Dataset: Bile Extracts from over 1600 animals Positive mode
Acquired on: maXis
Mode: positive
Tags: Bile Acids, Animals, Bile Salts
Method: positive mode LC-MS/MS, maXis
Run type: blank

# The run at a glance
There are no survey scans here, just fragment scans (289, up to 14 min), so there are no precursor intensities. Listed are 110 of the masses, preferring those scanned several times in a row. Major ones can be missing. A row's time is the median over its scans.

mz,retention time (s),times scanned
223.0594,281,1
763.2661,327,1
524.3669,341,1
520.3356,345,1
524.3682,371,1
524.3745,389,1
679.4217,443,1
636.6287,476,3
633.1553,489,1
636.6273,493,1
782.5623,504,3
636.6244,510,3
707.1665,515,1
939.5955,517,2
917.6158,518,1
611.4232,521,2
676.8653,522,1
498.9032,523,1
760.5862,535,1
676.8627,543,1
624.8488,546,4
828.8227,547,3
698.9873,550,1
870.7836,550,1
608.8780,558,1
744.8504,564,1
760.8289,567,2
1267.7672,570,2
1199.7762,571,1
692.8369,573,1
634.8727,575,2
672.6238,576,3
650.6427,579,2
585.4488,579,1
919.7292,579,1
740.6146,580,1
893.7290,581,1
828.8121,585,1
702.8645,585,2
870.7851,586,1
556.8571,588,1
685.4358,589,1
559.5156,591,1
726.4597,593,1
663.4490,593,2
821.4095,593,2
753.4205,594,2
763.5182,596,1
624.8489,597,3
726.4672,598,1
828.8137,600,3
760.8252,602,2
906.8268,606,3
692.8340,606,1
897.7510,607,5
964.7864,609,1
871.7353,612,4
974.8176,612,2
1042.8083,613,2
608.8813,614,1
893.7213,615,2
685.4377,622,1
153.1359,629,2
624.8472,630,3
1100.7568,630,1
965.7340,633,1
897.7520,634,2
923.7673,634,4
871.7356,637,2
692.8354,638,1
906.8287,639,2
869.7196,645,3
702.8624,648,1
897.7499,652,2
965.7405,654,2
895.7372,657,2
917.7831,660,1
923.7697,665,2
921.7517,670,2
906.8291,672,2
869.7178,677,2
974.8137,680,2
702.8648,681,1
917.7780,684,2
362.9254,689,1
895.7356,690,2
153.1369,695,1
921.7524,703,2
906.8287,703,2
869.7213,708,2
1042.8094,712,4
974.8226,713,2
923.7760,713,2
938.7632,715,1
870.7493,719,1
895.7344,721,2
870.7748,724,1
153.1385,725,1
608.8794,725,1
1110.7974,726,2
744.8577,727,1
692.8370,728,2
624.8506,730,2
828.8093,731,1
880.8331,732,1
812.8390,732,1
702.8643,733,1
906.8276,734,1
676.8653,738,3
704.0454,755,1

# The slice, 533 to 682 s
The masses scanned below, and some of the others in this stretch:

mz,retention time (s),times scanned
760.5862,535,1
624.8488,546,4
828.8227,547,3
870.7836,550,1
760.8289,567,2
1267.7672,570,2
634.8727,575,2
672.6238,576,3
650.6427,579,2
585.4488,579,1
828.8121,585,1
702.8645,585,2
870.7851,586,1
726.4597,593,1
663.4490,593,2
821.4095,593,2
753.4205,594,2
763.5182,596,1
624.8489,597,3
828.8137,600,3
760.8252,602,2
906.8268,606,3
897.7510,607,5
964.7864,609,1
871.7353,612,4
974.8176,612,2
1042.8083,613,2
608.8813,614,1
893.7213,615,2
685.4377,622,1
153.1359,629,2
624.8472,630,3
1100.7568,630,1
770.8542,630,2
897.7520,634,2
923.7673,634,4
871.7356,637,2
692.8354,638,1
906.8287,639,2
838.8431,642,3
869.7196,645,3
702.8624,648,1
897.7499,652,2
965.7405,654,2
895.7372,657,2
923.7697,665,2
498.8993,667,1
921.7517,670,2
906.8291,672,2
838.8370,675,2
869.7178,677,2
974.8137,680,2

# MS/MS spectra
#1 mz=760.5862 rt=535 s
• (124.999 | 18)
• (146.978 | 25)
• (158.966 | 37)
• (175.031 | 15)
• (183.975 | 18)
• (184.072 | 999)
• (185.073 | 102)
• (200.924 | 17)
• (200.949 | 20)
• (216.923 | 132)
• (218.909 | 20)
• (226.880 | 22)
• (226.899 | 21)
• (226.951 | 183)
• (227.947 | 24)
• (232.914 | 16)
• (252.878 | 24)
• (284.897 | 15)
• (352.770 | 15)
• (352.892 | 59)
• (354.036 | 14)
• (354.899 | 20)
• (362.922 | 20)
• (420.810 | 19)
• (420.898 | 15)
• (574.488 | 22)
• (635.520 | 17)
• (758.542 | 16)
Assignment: Likely the lipid PC 34:1 (C42H82NO8P, [M+H]+). A better scan would help confirm this.
Peak assignments: 184.072 C5H15NO4P+

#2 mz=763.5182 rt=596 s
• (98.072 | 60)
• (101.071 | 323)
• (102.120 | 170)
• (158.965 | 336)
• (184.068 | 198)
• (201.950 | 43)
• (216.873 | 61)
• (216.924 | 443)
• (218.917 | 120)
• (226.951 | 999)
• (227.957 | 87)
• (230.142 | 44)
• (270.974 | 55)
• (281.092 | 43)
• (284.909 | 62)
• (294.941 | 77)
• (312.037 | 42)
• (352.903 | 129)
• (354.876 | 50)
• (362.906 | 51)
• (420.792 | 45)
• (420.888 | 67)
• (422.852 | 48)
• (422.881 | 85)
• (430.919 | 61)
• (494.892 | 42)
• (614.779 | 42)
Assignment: Best ion formula, uncertain: C44H76O8P+. Another ion of the same compound would help confirm this. Some main peaks are unassigned, so the spectrum may be mixed.

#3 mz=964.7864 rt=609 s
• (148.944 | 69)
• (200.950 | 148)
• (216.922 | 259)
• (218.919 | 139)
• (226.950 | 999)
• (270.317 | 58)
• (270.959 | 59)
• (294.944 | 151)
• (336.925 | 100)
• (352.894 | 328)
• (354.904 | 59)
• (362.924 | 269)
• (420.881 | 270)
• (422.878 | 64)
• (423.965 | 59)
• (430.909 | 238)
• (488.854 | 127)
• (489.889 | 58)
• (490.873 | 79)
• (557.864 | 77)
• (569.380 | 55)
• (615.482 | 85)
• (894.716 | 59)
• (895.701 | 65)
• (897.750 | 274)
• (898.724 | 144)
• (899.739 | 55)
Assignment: Likely salt cluster ion: C13H13O26ClNa15+. A better scan would help confirm this.

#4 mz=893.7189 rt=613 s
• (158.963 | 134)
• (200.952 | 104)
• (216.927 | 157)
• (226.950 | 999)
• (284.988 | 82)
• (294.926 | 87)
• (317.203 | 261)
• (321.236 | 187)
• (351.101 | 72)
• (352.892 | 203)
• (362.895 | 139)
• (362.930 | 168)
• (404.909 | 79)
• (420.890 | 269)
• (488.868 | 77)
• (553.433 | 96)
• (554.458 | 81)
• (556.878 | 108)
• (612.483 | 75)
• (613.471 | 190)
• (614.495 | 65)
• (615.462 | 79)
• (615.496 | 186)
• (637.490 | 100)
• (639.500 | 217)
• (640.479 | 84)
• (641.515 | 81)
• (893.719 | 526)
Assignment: Best ion formula, uncertain: C55H98NaO7+. The call may need more than this one scan. Some main peaks are unassigned, so the spectrum may be mixed.

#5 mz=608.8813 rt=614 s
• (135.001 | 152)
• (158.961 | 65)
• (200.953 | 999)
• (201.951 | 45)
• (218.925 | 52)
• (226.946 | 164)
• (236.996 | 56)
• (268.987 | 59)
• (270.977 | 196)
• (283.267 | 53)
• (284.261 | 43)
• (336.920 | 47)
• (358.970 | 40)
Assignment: Likely inorganic or metal-containing ion.

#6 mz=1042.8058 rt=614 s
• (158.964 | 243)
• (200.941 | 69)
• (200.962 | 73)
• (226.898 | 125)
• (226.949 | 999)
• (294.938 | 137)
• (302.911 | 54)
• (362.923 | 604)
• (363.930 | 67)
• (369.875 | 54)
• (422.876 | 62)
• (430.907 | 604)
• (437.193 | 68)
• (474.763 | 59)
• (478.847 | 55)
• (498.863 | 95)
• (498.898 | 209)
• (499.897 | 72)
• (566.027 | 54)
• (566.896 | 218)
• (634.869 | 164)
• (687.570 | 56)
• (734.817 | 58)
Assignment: Likely salt cluster ion.

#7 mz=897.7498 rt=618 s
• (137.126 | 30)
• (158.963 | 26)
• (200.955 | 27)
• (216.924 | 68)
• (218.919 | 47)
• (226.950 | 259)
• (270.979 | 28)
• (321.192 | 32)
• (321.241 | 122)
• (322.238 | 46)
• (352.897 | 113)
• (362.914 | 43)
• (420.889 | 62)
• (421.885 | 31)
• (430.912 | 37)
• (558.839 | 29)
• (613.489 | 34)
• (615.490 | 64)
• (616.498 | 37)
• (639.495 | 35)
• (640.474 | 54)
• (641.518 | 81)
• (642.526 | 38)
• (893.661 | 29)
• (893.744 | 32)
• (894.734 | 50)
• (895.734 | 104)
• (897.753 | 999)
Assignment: Best ion formula, uncertain: C55H102NaO7+. A better scan would help confirm this.

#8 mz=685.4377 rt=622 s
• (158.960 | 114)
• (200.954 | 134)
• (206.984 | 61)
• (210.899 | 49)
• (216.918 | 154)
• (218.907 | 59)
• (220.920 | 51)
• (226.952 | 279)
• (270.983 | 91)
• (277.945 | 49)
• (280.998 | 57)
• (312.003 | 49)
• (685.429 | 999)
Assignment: Likely siloxane background ion. A better scan would help confirm this.

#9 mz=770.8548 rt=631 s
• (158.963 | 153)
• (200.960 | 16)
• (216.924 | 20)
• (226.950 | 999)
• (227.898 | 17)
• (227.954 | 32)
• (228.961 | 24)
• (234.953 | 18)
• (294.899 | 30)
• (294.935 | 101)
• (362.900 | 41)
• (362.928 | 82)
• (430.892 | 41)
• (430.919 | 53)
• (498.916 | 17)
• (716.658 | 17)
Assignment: Likely salt cluster ion.

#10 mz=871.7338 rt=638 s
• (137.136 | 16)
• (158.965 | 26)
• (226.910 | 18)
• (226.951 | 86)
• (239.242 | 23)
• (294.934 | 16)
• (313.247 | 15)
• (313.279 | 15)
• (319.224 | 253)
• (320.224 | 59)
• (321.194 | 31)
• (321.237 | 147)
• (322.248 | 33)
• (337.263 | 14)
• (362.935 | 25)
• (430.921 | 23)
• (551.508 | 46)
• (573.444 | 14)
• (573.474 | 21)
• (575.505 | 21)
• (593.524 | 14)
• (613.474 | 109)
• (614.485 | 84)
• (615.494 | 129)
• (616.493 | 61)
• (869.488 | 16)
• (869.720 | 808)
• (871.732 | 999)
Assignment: Best ion formula, uncertain: C53H100NaO7+.

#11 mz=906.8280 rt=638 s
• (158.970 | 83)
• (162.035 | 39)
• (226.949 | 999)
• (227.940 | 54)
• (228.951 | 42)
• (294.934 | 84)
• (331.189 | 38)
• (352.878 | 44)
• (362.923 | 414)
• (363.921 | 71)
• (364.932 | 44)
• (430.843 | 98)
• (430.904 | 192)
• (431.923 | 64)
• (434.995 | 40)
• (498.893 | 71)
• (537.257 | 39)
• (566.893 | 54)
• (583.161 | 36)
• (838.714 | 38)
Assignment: Likely salt cluster ion. A better scan would help confirm this.

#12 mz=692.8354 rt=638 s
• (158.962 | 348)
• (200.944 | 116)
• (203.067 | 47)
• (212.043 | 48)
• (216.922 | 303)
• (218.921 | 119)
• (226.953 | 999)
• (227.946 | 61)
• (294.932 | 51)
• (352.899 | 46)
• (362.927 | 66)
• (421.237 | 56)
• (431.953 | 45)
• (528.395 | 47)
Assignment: Likely inorganic or metal-containing ion.

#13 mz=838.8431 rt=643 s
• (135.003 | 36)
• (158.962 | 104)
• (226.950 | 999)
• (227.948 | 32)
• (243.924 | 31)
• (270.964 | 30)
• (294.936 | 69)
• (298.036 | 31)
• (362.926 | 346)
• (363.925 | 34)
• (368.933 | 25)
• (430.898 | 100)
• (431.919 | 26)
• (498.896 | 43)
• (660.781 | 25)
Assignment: Likely salt cluster ion.

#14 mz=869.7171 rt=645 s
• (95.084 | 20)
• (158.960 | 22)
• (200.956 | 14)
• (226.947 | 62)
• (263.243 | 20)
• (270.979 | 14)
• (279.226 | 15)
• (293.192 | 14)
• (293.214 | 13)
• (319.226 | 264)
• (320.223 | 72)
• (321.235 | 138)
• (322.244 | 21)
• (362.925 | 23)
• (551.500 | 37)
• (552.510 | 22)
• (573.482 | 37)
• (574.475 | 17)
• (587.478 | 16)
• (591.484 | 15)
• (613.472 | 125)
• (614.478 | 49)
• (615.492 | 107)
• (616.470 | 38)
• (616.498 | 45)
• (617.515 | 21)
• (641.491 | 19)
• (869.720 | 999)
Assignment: Best ion formula, uncertain: C53H98NaO7+. The call may need more than this one scan.
Peak assignments: 293.192 C21H25O+; 869.720 precursor

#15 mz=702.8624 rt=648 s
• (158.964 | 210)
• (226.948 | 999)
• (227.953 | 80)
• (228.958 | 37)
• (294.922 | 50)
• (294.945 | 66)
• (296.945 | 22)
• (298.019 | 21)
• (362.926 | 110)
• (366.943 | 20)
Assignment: Likely salt cluster ion. A better scan would help confirm this.

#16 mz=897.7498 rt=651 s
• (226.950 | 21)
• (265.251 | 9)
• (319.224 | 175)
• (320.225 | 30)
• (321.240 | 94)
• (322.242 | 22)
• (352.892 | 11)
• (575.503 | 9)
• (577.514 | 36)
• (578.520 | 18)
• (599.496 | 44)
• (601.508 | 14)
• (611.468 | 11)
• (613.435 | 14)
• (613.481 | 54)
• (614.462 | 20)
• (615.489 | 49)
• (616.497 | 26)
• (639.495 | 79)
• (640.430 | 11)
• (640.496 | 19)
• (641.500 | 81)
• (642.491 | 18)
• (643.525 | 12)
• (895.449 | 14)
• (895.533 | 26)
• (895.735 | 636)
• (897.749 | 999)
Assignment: Best ion formula, uncertain: C55H102NaO7+.

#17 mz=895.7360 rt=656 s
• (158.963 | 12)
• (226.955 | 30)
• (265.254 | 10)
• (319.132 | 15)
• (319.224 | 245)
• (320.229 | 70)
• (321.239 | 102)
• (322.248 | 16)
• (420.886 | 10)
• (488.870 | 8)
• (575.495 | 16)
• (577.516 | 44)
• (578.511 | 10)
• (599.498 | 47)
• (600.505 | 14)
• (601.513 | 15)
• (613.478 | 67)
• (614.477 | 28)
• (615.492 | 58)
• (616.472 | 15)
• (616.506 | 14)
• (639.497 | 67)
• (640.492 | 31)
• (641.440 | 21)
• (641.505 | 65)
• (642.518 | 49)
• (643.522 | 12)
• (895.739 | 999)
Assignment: Best ion formula, uncertain: C55H100NaO7+.
Peak assignments: 321.239 C18H34NaO3+; 575.495 C35H68NaO4+; 639.497 C39H68NaO5+; 641.440 C37H62NaO7+; 641.505 C39H70NaO5+; 895.739 precursor

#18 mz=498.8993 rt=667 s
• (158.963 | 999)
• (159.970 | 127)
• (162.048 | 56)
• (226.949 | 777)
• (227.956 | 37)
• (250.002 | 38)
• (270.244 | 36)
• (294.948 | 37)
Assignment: Likely salt cluster ion.

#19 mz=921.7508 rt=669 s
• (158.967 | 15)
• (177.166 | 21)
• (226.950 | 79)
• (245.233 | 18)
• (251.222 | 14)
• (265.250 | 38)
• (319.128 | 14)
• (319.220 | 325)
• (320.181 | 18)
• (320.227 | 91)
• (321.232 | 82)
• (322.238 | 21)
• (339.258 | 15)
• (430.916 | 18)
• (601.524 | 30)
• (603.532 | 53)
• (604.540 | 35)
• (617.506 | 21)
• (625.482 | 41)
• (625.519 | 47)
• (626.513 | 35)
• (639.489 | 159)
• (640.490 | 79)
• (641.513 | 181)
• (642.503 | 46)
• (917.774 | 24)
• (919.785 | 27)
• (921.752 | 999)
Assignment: Best ion formula, uncertain: C57H102NaO7+. The call may need more than this one scan.

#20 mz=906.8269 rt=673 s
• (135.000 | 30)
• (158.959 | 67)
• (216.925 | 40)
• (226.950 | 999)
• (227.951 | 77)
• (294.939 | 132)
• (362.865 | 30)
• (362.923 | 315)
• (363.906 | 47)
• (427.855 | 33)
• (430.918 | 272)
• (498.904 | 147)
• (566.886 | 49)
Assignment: Likely salt cluster ion.

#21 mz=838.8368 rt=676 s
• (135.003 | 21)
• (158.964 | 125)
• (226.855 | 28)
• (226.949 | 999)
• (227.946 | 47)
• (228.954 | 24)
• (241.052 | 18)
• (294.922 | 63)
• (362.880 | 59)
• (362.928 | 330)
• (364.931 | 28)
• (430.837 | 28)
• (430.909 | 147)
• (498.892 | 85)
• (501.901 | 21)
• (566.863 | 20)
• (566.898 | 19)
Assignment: Likely salt cluster ion.

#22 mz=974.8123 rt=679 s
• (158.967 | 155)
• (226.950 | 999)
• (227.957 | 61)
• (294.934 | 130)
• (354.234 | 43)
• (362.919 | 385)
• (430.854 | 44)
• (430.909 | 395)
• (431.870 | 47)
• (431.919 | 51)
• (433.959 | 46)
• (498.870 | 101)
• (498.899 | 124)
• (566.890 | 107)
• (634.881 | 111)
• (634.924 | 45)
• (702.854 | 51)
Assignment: Best ion formula, uncertain: C63H108NO6+. A better scan would help confirm this. Some main peaks are unassigned, so the spectrum may be mixed.

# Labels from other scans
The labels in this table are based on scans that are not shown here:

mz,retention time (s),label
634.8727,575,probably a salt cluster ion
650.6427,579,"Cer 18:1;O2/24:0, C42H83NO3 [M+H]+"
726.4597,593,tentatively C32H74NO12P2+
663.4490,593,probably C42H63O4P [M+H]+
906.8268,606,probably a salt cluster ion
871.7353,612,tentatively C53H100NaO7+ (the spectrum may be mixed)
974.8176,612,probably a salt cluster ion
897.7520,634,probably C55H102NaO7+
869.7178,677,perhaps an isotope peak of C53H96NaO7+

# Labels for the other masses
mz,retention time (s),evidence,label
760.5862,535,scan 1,"likely PC 34:1, C42H82NO8P [M+H]+"
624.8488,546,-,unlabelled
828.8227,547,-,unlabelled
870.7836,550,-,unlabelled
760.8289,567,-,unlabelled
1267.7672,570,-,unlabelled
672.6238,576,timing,probably [M+Na]+ of the molecule that gives 650.6427 (Cer 18:1;O2/24:0)
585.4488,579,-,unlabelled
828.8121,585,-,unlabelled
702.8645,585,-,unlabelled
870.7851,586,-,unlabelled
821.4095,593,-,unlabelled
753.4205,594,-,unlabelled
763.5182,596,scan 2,tentatively C44H76O8P+ (the spectrum may be mixed)
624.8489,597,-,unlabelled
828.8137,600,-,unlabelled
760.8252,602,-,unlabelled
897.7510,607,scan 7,tentatively C55H102NaO7+
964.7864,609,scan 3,probably a salt cluster ion
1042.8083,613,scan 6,probably a salt cluster ion
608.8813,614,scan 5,probably an inorganic or metal-containing ion
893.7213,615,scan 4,tentatively C55H98NaO7+ (the spectrum may be mixed)
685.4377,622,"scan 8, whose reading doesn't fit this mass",unlabelled
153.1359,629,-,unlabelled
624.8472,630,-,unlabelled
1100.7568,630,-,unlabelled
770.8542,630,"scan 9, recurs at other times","probably a salt cluster ion (perhaps background, or a peak's tail)"
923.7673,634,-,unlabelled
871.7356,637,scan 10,tentatively C53H100NaO7+
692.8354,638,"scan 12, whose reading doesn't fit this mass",unlabelled
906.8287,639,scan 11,probably a salt cluster ion
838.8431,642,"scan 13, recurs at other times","probably a salt cluster ion (perhaps background, or a peak's tail)"
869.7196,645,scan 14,tentatively C53H98NaO7+
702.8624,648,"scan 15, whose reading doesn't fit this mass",unlabelled
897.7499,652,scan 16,tentatively C55H102NaO7+
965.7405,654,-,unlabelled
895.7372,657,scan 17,tentatively C55H100NaO7+
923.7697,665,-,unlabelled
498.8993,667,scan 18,probably a salt cluster ion
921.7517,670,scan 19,tentatively C57H102NaO7+
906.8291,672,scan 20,probably a salt cluster ion
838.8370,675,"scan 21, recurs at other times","probably a salt cluster ion (perhaps background, or a peak's tail)"
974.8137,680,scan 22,tentatively C63H108NO6+ (the spectrum may be mixed)

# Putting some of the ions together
- At 579 s, 2 masses probably come from one molecule, Cer 18:1;O2/24:0 (C42H83NO3): 650.6427 [M+H]+ and 672.6238 [M+Na]+.